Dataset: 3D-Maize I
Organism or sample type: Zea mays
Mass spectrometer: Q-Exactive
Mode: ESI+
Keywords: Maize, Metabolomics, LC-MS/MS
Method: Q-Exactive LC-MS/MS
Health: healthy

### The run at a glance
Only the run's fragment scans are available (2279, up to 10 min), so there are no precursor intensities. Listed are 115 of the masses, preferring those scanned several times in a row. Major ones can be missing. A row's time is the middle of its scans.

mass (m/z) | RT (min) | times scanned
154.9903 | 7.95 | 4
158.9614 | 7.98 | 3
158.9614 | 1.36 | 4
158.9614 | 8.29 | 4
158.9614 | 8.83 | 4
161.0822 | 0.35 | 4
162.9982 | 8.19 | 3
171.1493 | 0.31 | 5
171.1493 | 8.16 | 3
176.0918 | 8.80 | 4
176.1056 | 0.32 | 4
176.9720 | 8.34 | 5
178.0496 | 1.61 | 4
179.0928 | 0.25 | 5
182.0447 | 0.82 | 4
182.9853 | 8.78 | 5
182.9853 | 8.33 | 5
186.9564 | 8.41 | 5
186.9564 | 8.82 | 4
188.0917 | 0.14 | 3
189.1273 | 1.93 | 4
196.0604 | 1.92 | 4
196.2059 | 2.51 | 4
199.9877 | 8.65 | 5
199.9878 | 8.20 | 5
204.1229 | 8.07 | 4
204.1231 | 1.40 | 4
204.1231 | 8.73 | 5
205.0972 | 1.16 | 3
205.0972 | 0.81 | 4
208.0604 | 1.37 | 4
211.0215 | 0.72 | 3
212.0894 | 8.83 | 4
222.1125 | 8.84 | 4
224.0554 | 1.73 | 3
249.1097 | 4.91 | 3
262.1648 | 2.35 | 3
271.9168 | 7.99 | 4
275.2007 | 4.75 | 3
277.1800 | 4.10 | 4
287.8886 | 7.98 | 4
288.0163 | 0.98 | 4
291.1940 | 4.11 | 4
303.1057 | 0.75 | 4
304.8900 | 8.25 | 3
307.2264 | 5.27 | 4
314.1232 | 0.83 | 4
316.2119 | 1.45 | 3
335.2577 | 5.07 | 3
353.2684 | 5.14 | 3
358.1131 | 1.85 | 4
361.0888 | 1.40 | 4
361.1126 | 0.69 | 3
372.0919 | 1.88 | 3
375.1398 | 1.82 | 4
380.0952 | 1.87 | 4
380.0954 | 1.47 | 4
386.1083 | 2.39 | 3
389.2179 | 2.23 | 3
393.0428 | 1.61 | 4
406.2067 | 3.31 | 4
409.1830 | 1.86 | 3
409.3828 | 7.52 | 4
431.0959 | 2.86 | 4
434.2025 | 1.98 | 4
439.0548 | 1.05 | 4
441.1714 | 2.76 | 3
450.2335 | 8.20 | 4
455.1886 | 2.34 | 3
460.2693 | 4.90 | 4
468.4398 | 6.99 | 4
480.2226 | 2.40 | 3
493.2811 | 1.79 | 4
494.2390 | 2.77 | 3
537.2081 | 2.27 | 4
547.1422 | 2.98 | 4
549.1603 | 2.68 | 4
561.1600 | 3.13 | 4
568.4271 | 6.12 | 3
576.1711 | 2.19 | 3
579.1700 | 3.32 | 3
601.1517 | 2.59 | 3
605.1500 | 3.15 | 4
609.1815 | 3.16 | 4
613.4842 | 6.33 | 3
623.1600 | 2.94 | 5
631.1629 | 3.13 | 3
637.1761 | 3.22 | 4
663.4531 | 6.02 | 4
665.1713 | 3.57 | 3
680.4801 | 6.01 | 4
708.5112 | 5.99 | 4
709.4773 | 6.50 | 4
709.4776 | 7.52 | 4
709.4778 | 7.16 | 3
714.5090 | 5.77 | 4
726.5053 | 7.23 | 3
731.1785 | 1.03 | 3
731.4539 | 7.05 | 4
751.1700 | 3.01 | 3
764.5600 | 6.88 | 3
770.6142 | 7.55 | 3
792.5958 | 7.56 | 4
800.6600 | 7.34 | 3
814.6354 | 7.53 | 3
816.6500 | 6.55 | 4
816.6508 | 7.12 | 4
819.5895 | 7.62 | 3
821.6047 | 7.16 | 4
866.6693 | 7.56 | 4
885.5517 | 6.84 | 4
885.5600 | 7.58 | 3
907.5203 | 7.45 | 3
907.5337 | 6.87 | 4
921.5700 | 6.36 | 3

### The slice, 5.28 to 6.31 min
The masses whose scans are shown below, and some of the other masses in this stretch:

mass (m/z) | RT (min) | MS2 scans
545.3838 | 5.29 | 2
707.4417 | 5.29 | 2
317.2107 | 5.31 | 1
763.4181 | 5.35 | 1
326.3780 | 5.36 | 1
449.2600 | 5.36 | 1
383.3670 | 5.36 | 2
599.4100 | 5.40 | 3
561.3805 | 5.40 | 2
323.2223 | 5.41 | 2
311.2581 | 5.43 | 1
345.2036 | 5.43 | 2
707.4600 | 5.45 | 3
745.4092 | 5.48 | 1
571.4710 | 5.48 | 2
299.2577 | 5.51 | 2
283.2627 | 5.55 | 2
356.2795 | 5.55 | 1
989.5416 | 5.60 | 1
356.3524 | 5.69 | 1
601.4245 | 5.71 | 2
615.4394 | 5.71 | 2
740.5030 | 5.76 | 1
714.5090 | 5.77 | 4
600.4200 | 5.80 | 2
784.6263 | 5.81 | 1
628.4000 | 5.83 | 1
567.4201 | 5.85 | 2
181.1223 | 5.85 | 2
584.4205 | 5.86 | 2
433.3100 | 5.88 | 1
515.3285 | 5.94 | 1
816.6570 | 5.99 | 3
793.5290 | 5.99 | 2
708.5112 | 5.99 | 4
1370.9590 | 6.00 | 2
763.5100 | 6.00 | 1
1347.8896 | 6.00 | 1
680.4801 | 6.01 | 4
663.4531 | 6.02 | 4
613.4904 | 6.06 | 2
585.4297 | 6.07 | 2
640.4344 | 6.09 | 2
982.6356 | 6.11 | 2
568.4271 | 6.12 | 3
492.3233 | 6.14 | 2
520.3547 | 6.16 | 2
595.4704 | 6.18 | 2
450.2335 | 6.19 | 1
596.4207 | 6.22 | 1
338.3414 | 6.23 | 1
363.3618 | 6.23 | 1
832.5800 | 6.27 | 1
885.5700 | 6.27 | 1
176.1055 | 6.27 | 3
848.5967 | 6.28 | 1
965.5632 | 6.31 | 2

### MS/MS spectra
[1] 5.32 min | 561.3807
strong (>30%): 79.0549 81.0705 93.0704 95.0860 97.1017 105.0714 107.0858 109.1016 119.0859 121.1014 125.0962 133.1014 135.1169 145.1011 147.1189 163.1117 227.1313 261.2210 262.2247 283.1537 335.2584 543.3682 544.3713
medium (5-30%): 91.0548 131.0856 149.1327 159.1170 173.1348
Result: The ion is C33H53O7+.
Assigned peaks: 79.0549 = C6H7+; 81.0705 = C6H9+; 91.0548 = C7H7+; 93.0704 = C7H9+; 95.0860 = C7H11+; 97.1017 = C7H13+; 107.0858 = C8H11+; 109.1016 = C8H13+; 119.0859 = C9H11+; 121.1014 = C9H13+; 125.0962 = C8H13O+; 131.0856 = C10H11+; 133.1014 = C10H13+; 135.1169 = C10H15+; 145.1011 = C11H13+; 149.1327 = C11H17+; 159.1170 = C12H15+; 163.1117 = C11H15O+; 261.2210 = C18H29O+; 283.1537 = C15H23O5+; 335.2584 = C21H35O3+; 543.3682 = C33H51O6+ (loss of H2O)

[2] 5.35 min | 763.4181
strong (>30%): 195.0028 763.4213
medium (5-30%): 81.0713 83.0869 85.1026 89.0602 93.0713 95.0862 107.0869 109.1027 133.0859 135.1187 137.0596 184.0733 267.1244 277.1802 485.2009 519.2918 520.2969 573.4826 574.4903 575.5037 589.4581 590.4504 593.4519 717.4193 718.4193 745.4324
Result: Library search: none. Formula: undetermined. Fragments with one fitting formula: 95.0862 C7H11+, 89.0602 C4H9O2+.

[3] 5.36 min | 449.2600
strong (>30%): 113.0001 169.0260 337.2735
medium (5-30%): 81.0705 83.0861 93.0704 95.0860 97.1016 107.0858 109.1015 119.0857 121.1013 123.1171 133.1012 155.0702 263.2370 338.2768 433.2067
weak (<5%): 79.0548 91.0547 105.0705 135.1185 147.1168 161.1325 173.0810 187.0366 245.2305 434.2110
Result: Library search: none. Formula: undetermined. Fragments with one fitting formula: 133.1012 C10H13+, 123.1171 C9H15+, 121.1013 C9H13+, 119.0857 C9H11+, 109.1015 C8H13+, 107.0858 C8H11+, 97.1016 C7H13+, 95.0860 C7H11+, 93.0704 C7H9+, 83.0861 C6H11+, 81.0705 C6H9+.

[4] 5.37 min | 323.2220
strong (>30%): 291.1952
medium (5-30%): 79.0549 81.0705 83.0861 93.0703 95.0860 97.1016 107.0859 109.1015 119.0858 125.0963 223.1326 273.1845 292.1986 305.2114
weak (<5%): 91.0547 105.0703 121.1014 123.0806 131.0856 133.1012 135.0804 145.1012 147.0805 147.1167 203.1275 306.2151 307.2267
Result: The ion is C19H31O4+.
Assigned peaks: 79.0549 = C6H7+; 81.0705 = C6H9+; 83.0861 = C6H11+; 93.0703 = C7H9+; 95.0860 = C7H11+; 97.1016 = C7H13+; 105.0703 = C8H9+; 107.0859 = C8H11+; 109.1015 = C8H13+; 119.0858 = C9H11+; 121.1014 = C9H13+; 125.0963 = C8H13O+ (loss of C11H18O3); 131.0856 = C10H11+ (loss of C9H20O4); 133.1012 = C10H13+ (loss of C9H18O4); 135.0804 = C9H11O+ (loss of C10H20O3); 145.1012 = C11H13+ (loss of C8H18O4); 203.1275 = C10H19O4+ (loss of C9H12); 223.1326 = C13H19O3+ (loss of C6H12O); 273.1845 = C18H25O2+; 291.1952 = C18H27O3+ (loss of CH4O); 305.2114 = C19H29O3+ (loss of H2O)

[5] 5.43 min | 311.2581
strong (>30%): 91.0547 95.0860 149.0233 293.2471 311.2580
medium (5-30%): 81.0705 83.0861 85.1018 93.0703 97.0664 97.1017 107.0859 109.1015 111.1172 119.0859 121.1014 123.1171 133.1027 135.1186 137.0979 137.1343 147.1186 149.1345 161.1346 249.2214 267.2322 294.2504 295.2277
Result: The ion is C19H35O3+.
Assigned peaks: 81.0705 = C6H9+; 83.0861 = C6H11+; 85.1018 = C6H13+; 91.0547 = C7H7+; 93.0703 = C7H9+; 95.0860 = C7H11+; 97.1017 = C7H13+; 107.0859 = C8H11+; 109.1015 = C8H13+; 111.1172 = C8H15+; 119.0859 = C9H11+; 121.1014 = C9H13+ (loss of C10H22O3); 123.1171 = C9H15+ (loss of C10H20O3); 249.2214 = C17H29O+ (loss of C2H6O2); 267.2322 = C17H31O2+ (loss of C2H4O); 293.2471 = C19H33O2+ (loss of H2O); 295.2277 = C18H31O3+ (loss of CH4); 311.2580 = C19H35O3+ (precursor)

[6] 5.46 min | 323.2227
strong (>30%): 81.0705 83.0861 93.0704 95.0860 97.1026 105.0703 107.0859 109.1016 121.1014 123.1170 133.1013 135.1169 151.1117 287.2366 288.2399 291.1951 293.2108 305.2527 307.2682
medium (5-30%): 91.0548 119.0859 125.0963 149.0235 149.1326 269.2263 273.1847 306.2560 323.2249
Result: The ion is C19H31O4+.
Assigned peaks: 81.0705 = C6H9+; 83.0861 = C6H11+; 91.0548 = C7H7+; 93.0704 = C7H9+; 95.0860 = C7H11+; 105.0703 = C8H9+; 107.0859 = C8H11+; 109.1016 = C8H13+; 119.0859 = C9H11+; 121.1014 = C9H13+; 123.1170 = C9H15+; 125.0963 = C8H13O+ (loss of C11H18O3); 133.1013 = C10H13+ (loss of C9H18O4); 135.1169 = C10H15+ (loss of C9H16O4); 149.0235 = C8H5O3+; 149.1326 = C11H17+ (loss of C8H14O4); 151.1117 = C10H15O+ (loss of C9H16O3); 273.1847 = C18H25O2+; 291.1951 = C18H27O3+ (loss of CH4O); 293.2108 = C18H29O3+ (loss of CH2O); 323.2249 = C19H31O4+ (precursor)

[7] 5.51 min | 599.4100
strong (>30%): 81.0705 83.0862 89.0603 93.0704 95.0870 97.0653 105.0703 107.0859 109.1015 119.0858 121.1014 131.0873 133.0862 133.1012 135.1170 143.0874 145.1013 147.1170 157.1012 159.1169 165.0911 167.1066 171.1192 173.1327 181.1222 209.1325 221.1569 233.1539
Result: The ion is C40H55O4+. Class: Prenol lipids.
Assigned peaks: 81.0705 = C6H9+; 83.0862 = C6H11+; 93.0704 = C7H9+; 97.0653 = C6H9O+; 105.0703 = C8H9+; 107.0859 = C8H11+; 109.1015 = C8H13+; 119.0858 = C9H11+; 121.1014 = C9H13+; 133.1012 = C10H13+; 135.1170 = C10H15+; 145.1013 = C11H13+; 147.1170 = C11H15+; 157.1012 = C12H13+; 159.1169 = C12H15+; 165.0911 = C10H13O2+; 167.1066 = C10H15O2+; 173.1327 = C13H17+; 181.1222 = C11H17O2+; 209.1325 = C16H17+; 233.1539 = C15H21O2+

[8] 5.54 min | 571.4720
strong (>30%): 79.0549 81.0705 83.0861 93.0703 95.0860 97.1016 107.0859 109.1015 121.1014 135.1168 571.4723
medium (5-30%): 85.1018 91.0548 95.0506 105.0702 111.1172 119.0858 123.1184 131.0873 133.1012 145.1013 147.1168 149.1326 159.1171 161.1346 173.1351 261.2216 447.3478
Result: The ion is C37H63O4+. Class: Glycerolipids.
Assigned peaks: 79.0549 = C6H7+; 81.0705 = C6H9+; 83.0861 = C6H11+; 85.1018 = C6H13+; 91.0548 = C7H7+; 93.0703 = C7H9+; 95.0860 = C7H11+; 97.1016 = C7H13+; 105.0702 = C8H9+; 107.0859 = C8H11+; 109.1015 = C8H13+; 111.1172 = C8H15+; 119.0858 = C9H11+; 121.1014 = C9H13+; 133.1012 = C10H13+; 135.1168 = C10H15+; 145.1013 = C11H13+; 147.1168 = C11H15+; 149.1326 = C11H17+; 159.1171 = C12H15+; 261.2216 = C18H29O+; 447.3478 = C28H47O4+ (loss of C9H16); 571.4723 = C37H63O4+ (precursor)

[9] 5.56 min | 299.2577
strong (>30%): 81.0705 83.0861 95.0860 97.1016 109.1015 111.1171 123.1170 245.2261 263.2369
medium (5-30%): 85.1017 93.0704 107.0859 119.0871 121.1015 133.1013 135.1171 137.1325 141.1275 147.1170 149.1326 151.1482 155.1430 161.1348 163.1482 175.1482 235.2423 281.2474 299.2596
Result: The ion is C18H35O3+.
Assigned peaks: 81.0705 = C6H9+; 83.0861 = C6H11+; 85.1017 = C6H13+; 93.0704 = C7H9+; 95.0860 = C7H11+; 97.1016 = C7H13+; 107.0859 = C8H11+; 109.1015 = C8H13+ (loss of C10H22O3); 111.1171 = C8H15+ (loss of C10H20O3); 121.1015 = C9H13+; 123.1170 = C9H15+ (loss of C9H20O3); 133.1013 = C10H13+; 135.1171 = C10H15+; 137.1325 = C10H17+ (loss of C8H18O3); 141.1275 = C9H17O+ (loss of C9H18O2); 147.1170 = C11H15+; 149.1326 = C11H17+; 151.1482 = C11H19+ (loss of C7H16O3); 155.1430 = C10H19O+ (loss of C8H16O2); 163.1482 = C12H19+; 235.2423 = C17H31+ (loss of CH2O2 + H2O); 245.2261 = C18H29+ (loss of 3 H2O); 263.2369 = C18H31O+ (loss of 2 H2O); 281.2474 = C18H33O2+ (loss of H2O); 299.2596 = C18H35O3+ (precursor)

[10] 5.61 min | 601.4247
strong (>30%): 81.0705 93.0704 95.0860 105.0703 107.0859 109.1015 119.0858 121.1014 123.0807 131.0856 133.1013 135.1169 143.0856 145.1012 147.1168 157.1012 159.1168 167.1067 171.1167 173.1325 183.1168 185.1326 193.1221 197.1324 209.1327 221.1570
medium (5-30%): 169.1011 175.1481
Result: The ion is C40H57O4+. Class: Prenol lipids.
Assigned peaks: 81.0705 = C6H9+; 93.0704 = C7H9+; 95.0860 = C7H11+; 105.0703 = C8H9+; 107.0859 = C8H11+; 109.1015 = C8H13+; 119.0858 = C9H11+; 121.1014 = C9H13+; 123.0807 = C8H11O+; 131.0856 = C10H11+; 133.1013 = C10H13+; 135.1169 = C10H15+; 143.0856 = C11H11+; 145.1012 = C11H13+; 147.1168 = C11H15+; 157.1012 = C12H13+; 159.1168 = C12H15+; 167.1067 = C10H15O2+; 169.1011 = C13H13+; 171.1167 = C13H15+; 173.1325 = C13H17+; 175.1481 = C13H19+; 183.1168 = C14H15+; 185.1326 = C14H17+; 193.1221 = C12H17O2+; 197.1324 = C15H17+; 209.1327 = C16H17+

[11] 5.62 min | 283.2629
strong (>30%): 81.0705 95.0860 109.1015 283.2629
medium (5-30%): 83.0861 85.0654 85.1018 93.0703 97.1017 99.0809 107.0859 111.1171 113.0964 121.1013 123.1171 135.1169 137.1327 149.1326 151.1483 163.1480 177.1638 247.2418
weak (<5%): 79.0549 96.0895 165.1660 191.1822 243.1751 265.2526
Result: Level 3: C18H34O2 | [M+H]+ | FA 18:1 or isomer. Compound class: fatty acid.
Assigned peaks: 79.0549 = C6H7+; 81.0705 = C6H9+; 83.0861 = C6H11+; 85.0654 = C5H9O+ (loss of C13H26O); 85.1018 = C6H13+ (loss of C12H22O2); 93.0703 = C7H9+; 95.0860 = C7H11+ (loss of C11H24O2); 97.1017 = C7H13+ (loss of C11H22O2); 99.0809 = C6H11O+ (loss of C12H24O); 107.0859 = C8H11+; 109.1015 = C8H13+ (loss of C10H22O2); 111.1171 = C8H15+ (loss of C10H20O2); 113.0964 = C7H13O+ (loss of C11H22O); 121.1013 = C9H13+; 123.1171 = C9H15+ (loss of C9H20O2); 135.1169 = C10H15+; 137.1327 = C10H17+ (loss of C8H18O2); 149.1326 = C11H17+; 151.1483 = C11H19+ (loss of C7H16O2); 247.2418 = C18H31+ (loss of 2 H2O); 265.2526 = C18H33O+ (loss of H2O); 283.2629 = C18H35O2+ (precursor)

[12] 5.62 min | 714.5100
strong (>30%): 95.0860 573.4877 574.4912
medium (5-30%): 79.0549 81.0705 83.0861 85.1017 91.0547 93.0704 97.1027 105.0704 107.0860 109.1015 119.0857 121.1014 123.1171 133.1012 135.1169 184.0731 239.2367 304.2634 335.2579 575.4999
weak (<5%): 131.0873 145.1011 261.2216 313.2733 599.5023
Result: The ion is C39H73NO8P+. Class: Glycerophospholipids.
Assigned peaks: 79.0549 = C6H7+; 81.0705 = C6H9+; 83.0861 = C6H11+; 85.1017 = C6H13+; 91.0547 = C7H7+; 93.0704 = C7H9+; 95.0860 = C7H11+; 105.0704 = C8H9+; 107.0860 = C8H11+; 109.1015 = C8H13+; 119.0857 = C9H11+; 121.1014 = C9H13+; 123.1171 = C9H15+; 133.1012 = C10H13+; 135.1169 = C10H15+; 184.0731 = C5H15NO4P+; 239.2367 = C16H31O+; 304.2634 = C20H34NO+; 335.2579 = C21H35O3+; 573.4877 = C37H65O4+ (loss of C2H8NO4P)

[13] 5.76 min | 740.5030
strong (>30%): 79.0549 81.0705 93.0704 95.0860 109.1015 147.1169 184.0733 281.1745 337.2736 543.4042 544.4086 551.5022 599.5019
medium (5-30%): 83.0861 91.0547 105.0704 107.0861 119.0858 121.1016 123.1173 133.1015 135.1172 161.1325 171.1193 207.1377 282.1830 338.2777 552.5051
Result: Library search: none. Formula: undetermined. Fragments with one fitting formula: 161.1325 C12H17+, 147.1169 C11H15+, 135.1172 C10H15+, 133.1015 C10H13+, 123.1173 C9H15+, 121.1016 C9H13+, 119.0858 C9H11+, 109.1015 C8H13+, 107.0861 C8H11+, 105.0704 C8H9+, 95.0860 C7H11+, 93.0704 C7H9+, 91.0547 C7H7+, 83.0861 C6H11+, 81.0705 C6H9+, 79.0549 C6H7+.

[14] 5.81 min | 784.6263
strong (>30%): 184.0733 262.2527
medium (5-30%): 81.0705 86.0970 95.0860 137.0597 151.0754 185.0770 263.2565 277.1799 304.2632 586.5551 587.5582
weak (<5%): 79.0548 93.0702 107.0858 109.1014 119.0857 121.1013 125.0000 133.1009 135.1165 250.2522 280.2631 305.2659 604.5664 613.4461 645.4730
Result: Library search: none. Formula: undetermined. Fragments with one fitting formula: 95.0860 C7H11+, 86.0970 C5H12N+, 81.0705 C6H9+.

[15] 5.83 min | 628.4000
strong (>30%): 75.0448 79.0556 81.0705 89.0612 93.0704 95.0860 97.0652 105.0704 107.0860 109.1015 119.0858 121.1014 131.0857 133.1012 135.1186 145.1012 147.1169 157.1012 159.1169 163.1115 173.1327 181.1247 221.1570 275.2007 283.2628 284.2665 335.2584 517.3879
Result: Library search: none. Formula candidates: C40H54NO5+, score 0.43. Fragments with one fitting formula: 173.1327 C13H17+, 159.1169 C12H15+, 157.1012 C12H13+, 147.1169 C11H15+, 145.1012 C11H13+, 133.1012 C10H13+, 131.0857 C10H11+, 121.1014 C9H13+, 119.0858 C9H11+, 109.1015 C8H13+, 107.0860 C8H11+, 105.0704 C8H9+, 97.0652 C6H9O+, 95.0860 C7H11+, 93.0704 C7H9+, 81.0705 C6H9+, 75.0448 C3H7O2+.

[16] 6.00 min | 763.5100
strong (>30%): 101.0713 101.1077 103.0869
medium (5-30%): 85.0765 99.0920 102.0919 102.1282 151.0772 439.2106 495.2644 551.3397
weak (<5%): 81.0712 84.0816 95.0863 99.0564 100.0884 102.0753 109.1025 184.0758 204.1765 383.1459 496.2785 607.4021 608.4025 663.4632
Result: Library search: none. Formula: undetermined. Fragments with one fitting formula: 103.0869 C4H11N2O+, 102.1282 C6H16N+, 102.0919 C5H12NO+, 101.1077 C5H13N2+, 101.0713 C4H9N2O+, 99.0920 C5H11N2+, 85.0765 C4H9N2+.

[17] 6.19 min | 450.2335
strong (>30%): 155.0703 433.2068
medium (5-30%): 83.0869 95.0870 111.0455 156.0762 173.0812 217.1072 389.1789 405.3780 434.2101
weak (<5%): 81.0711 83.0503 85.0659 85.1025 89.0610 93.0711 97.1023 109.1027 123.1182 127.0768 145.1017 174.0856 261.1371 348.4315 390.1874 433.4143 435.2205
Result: Ion formula probably C20H36NO10+. This ion alone may not settle the call.
Assigned peaks: 155.0703 = C8H11O3+; 173.0812 = C8H13O4+; 217.1072 = C10H17O5+; 433.2068 = C20H33O10+ (loss of NH3)

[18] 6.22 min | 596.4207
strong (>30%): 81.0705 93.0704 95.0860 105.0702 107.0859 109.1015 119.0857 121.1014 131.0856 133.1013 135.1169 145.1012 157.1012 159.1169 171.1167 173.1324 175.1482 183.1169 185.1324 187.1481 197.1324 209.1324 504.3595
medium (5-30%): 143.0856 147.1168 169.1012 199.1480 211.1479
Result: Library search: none. Formula: undetermined. Fragments with one fitting formula: 173.1324 C13H17+, 171.1167 C13H15+, 169.1012 C13H13+, 159.1169 C12H15+, 157.1012 C12H13+, 147.1168 C11H15+, 145.1012 C11H13+, 143.0856 C11H11+, 135.1169 C10H15+, 133.1013 C10H13+, 131.0856 C10H11+, 121.1014 C9H13+, 119.0857 C9H11+, 109.1015 C8H13+, 107.0859 C8H11+, 105.0702 C8H9+, 95.0860 C7H11+, 93.0704 C7H9+, 81.0705 C6H9+.

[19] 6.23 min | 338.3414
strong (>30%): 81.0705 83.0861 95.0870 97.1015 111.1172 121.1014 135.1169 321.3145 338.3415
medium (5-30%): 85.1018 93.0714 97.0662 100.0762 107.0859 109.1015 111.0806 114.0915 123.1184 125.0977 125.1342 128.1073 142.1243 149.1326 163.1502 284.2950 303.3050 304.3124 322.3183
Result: Likely formula C22H43NO ([M+H]+, ion C22H44NO+). Class: Fatty Acyls.
Assigned peaks: 81.0705 = C6H9+; 83.0861 = C6H11+; 85.1018 = C6H13+; 97.1015 = C7H13+; 100.0762 = C5H10NO+; 107.0859 = C8H11+; 109.1015 = C8H13+; 111.0806 = C7H11O+; 111.1172 = C8H15+; 114.0915 = C6H12NO+; 121.1014 = C9H13+; 128.1073 = C7H14NO+; 135.1169 = C10H15+; 149.1326 = C11H17+; 284.2950 = C18H38NO+ (loss of C4H6); 303.3050 = C22H39+ (loss of H2O + NH3); 321.3145 = C22H41O+ (loss of NH3); 338.3415 = C22H44NO+ (precursor)

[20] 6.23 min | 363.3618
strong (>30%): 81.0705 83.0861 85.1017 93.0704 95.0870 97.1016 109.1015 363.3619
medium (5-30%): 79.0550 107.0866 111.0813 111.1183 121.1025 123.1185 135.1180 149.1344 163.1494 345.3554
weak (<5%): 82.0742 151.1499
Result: The ion is C25H47O+.
Assigned peaks: 79.0550 = C6H7+; 81.0705 = C6H9+; 83.0861 = C6H11+; 85.1017 = C6H13+; 93.0704 = C7H9+; 97.1016 = C7H13+; 107.0866 = C8H11+; 109.1015 = C8H13+; 111.0813 = C7H11O+; 135.1180 = C10H15+; 163.1494 = C12H19+; 363.3619 = C25H47O+ (precursor)

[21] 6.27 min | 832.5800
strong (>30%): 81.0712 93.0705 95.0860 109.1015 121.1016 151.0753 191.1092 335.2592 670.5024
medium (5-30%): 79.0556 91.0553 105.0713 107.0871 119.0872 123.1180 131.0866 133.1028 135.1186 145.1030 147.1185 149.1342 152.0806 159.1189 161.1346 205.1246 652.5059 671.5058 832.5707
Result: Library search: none. Formula: undetermined. Fragments with one fitting formula: 121.1016 C9H13+, 109.1015 C8H13+, 95.0860 C7H11+, 93.0705 C7H9+.

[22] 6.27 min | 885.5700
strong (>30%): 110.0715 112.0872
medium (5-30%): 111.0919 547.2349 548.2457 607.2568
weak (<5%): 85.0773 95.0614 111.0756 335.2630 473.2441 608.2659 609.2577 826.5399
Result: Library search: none. Formula: undetermined. Fragments with one fitting formula: 112.0872 C5H10N3+, 111.0919 C6H11N2+, 110.0715 C5H8N3+.

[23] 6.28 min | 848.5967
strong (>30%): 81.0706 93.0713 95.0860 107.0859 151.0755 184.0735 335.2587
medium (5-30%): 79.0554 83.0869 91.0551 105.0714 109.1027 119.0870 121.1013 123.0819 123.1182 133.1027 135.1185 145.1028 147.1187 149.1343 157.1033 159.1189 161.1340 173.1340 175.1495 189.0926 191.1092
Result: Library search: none. Formula: undetermined. Fragments with one fitting formula: 121.1013 C9H13+, 107.0859 C8H11+, 95.0860 C7H11+, 91.0551 C7H7+, 81.0706 C6H9+.

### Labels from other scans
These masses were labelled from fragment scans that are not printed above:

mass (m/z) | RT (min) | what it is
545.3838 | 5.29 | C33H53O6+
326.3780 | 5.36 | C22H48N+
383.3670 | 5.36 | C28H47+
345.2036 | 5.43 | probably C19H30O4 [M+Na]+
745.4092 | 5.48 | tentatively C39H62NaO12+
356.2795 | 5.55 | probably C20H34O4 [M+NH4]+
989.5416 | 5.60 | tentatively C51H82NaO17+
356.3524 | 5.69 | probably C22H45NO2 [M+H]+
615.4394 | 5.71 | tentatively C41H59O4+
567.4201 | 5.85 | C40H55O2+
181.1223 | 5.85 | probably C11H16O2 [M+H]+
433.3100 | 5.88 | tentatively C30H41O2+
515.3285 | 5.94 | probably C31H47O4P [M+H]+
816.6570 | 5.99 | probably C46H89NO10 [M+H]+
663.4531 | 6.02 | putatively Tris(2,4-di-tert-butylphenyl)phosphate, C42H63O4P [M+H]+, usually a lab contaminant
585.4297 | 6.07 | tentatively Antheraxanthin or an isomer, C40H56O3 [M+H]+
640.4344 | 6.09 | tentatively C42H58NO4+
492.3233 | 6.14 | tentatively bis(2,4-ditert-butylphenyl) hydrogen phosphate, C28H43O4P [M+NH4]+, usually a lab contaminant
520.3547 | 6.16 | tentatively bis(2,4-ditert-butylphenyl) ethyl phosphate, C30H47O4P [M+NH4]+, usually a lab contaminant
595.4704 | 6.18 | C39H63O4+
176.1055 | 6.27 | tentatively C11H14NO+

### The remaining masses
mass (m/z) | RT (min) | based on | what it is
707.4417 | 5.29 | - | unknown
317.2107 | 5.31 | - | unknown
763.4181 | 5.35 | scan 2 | unknown
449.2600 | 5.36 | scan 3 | unknown
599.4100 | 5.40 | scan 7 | C40H55O4+
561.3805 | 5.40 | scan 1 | C33H53O7+
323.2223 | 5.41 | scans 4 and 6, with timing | probably [M+H]+ of the molecule that gives 345.2036 (C19H30O4)
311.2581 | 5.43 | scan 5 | C19H35O3+
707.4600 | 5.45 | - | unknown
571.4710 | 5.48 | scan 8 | C37H63O4+
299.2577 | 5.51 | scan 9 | C18H35O3+
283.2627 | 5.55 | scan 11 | tentatively FA 18:1 or an isomer, C18H34O2 [M+H]+
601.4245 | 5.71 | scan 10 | C40H57O4+
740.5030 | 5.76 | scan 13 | unknown
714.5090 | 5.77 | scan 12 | C39H73NO8P+
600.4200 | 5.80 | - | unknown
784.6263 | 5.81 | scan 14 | unknown
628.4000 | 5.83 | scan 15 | unknown
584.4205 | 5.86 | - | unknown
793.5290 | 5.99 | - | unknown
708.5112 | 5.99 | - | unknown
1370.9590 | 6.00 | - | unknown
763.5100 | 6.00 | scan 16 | unknown
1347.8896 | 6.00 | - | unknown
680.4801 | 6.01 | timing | probably [M+NH4]+ of the molecule that gives 663.4531 (putatively Tris(2,4-di-tert-butylphenyl)phosphate), usually a lab contaminant
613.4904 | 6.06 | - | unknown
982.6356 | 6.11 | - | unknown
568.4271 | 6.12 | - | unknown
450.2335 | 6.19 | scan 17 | tentatively C20H36NO10+
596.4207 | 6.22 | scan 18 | unknown
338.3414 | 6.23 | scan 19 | probably C22H43NO [M+H]+
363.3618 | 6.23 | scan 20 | C25H47O+
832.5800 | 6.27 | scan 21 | unknown
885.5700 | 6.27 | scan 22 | unknown
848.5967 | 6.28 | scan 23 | unknown
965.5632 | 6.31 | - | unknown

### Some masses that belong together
- At 5.43 min, 2 masses probably come from one molecule, C19H30O4: 345.2036 [M+Na]+ and 323.2223 [M+H]+.
- At 6.02 min, 2 masses probably come from one molecule, putatively Tris(2,4-di-tert-butylphenyl)phosphate (C42H63O4P), usually a lab contaminant: 663.4531 [M+H]+ and 680.4801 [M+NH4]+.